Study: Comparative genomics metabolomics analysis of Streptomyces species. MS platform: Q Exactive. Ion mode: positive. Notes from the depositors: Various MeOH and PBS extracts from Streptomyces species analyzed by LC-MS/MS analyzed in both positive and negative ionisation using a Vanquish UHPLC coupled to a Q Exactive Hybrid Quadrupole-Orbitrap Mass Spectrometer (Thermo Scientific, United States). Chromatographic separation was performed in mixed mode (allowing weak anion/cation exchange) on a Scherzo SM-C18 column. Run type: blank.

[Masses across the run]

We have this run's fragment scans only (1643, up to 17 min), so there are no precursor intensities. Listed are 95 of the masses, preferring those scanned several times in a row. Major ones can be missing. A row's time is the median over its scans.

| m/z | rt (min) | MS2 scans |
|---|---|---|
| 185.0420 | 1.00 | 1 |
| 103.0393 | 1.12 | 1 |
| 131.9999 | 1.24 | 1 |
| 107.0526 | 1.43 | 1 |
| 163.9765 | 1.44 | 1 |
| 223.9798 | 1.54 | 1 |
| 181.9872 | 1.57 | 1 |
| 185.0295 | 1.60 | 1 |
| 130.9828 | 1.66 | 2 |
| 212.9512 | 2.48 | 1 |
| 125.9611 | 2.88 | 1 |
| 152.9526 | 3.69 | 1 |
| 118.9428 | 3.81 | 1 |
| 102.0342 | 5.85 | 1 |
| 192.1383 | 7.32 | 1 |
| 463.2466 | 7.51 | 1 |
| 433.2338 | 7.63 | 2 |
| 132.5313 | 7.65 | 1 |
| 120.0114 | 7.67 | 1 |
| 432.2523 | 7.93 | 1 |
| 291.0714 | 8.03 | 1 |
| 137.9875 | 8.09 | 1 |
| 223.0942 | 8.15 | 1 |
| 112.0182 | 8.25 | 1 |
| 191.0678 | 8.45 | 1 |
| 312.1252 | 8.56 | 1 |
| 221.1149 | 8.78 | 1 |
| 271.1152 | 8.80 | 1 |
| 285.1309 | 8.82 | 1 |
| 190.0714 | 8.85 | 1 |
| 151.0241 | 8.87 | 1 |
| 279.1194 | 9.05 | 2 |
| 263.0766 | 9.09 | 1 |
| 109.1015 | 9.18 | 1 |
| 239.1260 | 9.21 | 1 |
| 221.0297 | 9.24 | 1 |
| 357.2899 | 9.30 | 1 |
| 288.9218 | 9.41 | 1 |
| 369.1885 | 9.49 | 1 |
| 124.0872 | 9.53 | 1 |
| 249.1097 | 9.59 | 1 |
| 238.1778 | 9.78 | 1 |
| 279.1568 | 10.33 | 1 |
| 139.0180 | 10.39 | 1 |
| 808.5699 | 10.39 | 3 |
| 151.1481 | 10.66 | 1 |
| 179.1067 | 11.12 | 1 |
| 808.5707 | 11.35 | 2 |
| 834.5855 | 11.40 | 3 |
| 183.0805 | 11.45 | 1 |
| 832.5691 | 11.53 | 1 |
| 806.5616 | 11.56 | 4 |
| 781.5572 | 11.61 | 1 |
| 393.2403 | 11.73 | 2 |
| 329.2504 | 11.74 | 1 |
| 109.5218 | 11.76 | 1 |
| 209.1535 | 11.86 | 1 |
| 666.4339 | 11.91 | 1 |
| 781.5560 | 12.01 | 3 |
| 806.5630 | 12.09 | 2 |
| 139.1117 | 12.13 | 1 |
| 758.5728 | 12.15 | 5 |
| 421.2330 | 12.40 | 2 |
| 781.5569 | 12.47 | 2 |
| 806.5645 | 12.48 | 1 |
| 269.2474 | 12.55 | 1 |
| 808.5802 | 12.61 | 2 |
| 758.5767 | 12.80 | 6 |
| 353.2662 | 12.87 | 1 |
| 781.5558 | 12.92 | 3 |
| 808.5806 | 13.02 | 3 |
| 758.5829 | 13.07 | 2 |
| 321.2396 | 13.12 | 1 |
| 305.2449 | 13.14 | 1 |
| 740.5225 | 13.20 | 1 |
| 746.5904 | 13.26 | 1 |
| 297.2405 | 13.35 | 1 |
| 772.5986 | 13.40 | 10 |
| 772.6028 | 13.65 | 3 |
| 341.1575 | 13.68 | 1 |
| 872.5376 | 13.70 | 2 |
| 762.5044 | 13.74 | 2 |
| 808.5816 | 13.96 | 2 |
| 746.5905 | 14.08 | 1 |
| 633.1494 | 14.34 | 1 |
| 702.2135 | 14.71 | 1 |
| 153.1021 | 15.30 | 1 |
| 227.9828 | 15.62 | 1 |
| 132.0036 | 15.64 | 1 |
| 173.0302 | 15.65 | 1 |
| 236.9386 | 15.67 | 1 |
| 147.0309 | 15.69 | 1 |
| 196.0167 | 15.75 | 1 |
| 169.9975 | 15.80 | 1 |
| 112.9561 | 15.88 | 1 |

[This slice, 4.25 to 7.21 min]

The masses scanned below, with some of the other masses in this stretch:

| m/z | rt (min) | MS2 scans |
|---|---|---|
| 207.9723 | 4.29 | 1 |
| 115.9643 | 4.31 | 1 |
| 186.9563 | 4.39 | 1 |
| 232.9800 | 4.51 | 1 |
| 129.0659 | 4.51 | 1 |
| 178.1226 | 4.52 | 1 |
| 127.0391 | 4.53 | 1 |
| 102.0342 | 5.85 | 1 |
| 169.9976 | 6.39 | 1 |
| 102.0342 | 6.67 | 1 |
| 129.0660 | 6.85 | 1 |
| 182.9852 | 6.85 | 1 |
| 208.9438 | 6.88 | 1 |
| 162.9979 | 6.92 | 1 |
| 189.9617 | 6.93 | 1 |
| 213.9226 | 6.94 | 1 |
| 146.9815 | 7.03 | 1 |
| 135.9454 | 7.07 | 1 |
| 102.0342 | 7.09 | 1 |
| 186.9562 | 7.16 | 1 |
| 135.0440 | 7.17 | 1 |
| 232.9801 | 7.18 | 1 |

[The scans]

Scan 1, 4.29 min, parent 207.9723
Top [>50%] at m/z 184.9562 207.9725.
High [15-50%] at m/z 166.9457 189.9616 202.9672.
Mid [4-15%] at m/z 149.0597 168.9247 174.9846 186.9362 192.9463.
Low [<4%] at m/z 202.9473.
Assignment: Reads as inorganic or metal-containing ion.

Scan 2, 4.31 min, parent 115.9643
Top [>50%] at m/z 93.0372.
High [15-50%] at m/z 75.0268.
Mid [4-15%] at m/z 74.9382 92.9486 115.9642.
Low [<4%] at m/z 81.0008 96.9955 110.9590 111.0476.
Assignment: Reads as inorganic or metal-containing ion. A better scan would help confirm this.

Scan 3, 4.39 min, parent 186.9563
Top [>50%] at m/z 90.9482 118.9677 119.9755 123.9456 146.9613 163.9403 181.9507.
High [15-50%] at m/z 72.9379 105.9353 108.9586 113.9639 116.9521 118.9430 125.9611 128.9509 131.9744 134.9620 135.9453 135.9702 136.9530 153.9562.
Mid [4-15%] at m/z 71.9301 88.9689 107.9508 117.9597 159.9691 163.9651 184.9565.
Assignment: Reads as inorganic or metal-containing ion.

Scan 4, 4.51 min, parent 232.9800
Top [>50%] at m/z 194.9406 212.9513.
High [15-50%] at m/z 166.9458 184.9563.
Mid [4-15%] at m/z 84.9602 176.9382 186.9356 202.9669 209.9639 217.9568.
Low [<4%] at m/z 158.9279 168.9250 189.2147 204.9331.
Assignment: Reads as inorganic or metal-containing ion.

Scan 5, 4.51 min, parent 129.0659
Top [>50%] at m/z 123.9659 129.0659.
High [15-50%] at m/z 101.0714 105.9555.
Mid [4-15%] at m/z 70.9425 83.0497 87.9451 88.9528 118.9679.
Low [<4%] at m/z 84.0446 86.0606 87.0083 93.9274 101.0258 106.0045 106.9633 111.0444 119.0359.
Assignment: The ion is C5H9N2O2+.

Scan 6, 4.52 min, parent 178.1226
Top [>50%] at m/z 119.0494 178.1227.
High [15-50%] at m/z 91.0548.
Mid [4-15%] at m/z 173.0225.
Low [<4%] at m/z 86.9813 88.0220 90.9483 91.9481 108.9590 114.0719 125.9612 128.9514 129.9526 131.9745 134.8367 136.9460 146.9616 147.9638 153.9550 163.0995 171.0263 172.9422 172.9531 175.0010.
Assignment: The ion is C11H16NO+.
Candidates for C11H16NO [M]+, with the chance of each: trimethyl(phenacyl)azanium, C[N+](C)(C)CC(=O)c1ccccc1, p=0.30; other, p=0.70
Assigned peaks: 91.0548: C7H7+ loss of C4H9NO; 119.0494: C8H7O+ loss of C3H9N; 178.1227: C11H16NO+ (precursor)

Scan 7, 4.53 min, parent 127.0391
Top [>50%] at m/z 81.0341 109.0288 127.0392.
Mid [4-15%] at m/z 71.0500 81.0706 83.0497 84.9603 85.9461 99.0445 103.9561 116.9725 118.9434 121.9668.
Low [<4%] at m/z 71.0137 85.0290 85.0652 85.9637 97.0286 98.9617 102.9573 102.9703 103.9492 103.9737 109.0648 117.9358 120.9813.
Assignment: The ion is C6H7O3+. A better scan would help confirm this.
Assigned peaks: 71.0500: C4H7O+ loss of C2O2; 81.0341: C5H5O+ loss of CH2O2; 83.0497: C5H7O+ loss of CO2; 85.0290: C4H5O2+ loss of C2H2O; 99.0445: C5H7O2+ loss of CO; 109.0288: C6H5O2+ loss of H2O; 127.0392: C6H7O3+ (precursor)

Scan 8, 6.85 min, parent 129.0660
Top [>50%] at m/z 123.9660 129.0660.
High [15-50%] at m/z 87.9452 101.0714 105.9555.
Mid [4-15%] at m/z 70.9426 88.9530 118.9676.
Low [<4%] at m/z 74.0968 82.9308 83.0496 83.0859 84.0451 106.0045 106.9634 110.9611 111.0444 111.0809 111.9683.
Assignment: The ion is C5H9N2O2+.

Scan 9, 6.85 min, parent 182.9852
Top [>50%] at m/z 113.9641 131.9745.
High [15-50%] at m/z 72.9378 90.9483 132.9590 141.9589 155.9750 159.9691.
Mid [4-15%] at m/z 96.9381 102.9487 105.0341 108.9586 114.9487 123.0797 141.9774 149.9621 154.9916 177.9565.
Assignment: Reads as inorganic or metal-containing ion.

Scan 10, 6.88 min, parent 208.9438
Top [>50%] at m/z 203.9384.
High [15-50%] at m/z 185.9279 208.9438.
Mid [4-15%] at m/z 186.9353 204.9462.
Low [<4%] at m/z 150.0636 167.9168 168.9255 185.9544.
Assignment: Reads as inorganic or metal-containing ion.

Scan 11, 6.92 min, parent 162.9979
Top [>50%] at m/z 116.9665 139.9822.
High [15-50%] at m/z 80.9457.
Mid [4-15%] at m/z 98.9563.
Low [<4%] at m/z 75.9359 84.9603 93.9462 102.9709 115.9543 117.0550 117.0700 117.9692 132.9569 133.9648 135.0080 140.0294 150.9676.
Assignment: Reads as inorganic or metal-containing ion.

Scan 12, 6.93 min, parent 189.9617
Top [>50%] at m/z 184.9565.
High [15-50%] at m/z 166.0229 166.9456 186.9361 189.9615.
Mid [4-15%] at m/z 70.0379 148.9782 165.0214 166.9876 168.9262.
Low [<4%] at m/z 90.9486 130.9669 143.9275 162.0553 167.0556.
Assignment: Reads as inorganic or metal-containing ion.

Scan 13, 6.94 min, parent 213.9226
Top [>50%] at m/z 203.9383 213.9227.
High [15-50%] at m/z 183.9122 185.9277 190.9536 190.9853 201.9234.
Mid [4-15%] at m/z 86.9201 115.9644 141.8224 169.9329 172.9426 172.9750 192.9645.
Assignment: Reads as inorganic or metal-containing ion.

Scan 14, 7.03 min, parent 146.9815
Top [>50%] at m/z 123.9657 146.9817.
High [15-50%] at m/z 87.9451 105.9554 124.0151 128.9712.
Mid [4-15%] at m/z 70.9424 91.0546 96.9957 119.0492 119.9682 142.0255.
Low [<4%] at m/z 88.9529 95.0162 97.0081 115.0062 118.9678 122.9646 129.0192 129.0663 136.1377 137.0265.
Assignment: Reads as inorganic or metal-containing ion.

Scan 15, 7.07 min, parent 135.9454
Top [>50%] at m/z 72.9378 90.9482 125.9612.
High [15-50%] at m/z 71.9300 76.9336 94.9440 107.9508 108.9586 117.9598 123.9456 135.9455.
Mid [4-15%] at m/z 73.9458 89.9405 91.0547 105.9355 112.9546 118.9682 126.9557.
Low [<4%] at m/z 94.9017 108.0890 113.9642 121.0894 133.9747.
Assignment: Reads as inorganic or metal-containing ion.

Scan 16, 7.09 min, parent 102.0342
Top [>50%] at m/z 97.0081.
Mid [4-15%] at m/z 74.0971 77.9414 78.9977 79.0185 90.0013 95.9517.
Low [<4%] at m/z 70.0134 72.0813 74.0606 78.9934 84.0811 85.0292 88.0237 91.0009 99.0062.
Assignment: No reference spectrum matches. Formula: undetermined.

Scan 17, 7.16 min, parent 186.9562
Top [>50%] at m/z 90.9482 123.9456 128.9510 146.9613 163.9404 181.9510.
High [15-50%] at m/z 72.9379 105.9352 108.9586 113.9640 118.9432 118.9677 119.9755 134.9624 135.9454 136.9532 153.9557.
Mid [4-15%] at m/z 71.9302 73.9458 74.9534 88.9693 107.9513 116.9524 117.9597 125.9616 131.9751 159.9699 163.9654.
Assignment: Reads as inorganic or metal-containing ion.

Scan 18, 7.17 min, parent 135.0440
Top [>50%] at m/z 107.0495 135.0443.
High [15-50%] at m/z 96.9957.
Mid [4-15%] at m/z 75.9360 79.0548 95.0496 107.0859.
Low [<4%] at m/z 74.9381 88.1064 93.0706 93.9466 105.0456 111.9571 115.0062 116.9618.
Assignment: The ion is C8H7O2+.
Assigned peaks: 79.0548: C6H7+ loss of C2O2; 107.0495: C7H7O+ loss of CO; 135.0443: C8H7O2+ (precursor)

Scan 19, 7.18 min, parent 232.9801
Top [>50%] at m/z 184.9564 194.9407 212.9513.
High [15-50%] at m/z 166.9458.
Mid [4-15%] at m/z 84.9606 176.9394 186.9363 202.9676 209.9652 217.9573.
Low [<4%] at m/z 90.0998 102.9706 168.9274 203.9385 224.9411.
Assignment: Reads as inorganic or metal-containing ion.

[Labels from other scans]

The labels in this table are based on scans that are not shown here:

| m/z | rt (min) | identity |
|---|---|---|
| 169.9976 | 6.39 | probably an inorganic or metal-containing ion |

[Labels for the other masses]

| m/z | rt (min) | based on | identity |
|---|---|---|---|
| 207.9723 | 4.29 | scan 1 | probably an inorganic or metal-containing ion |
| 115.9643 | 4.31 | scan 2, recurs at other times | probably an inorganic or metal-containing ion (perhaps background, or a peak's tail) |
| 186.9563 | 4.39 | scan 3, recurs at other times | probably an inorganic or metal-containing ion (perhaps background, or a peak's tail) |
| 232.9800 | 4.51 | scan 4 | probably an inorganic or metal-containing ion |
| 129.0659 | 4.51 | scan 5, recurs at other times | probably C5H9N2O2+ (perhaps background, or a peak's tail) |
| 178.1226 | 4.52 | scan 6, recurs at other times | C11H16NO+ (perhaps background, or a peak's tail) |
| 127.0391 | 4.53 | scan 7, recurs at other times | probably C6H7O3+ (perhaps background, or a peak's tail) |
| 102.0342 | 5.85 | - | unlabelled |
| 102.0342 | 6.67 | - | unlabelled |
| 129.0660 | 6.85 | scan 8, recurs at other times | probably C5H9N2O2+ (perhaps background, or a peak's tail) |
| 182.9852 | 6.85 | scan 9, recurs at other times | probably an inorganic or metal-containing ion (perhaps background, or a peak's tail) |
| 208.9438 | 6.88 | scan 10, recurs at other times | probably an inorganic or metal-containing ion (perhaps background, or a peak's tail) |
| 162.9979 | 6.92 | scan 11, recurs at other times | probably an inorganic or metal-containing ion (perhaps background, or a peak's tail) |
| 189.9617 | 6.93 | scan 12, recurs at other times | probably an inorganic or metal-containing ion (perhaps background, or a peak's tail) |
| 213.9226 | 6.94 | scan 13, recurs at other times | probably an inorganic or metal-containing ion (perhaps background, or a peak's tail) |
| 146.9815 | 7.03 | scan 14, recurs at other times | probably an inorganic or metal-containing ion (perhaps background, or a peak's tail) |
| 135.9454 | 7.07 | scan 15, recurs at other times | probably an inorganic or metal-containing ion (perhaps background, or a peak's tail) |
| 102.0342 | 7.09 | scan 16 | unlabelled |
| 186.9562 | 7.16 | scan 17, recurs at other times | probably an inorganic or metal-containing ion (perhaps background, or a peak's tail) |
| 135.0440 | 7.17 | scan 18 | C8H7O2+ |
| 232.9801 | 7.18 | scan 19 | probably an inorganic or metal-containing ion |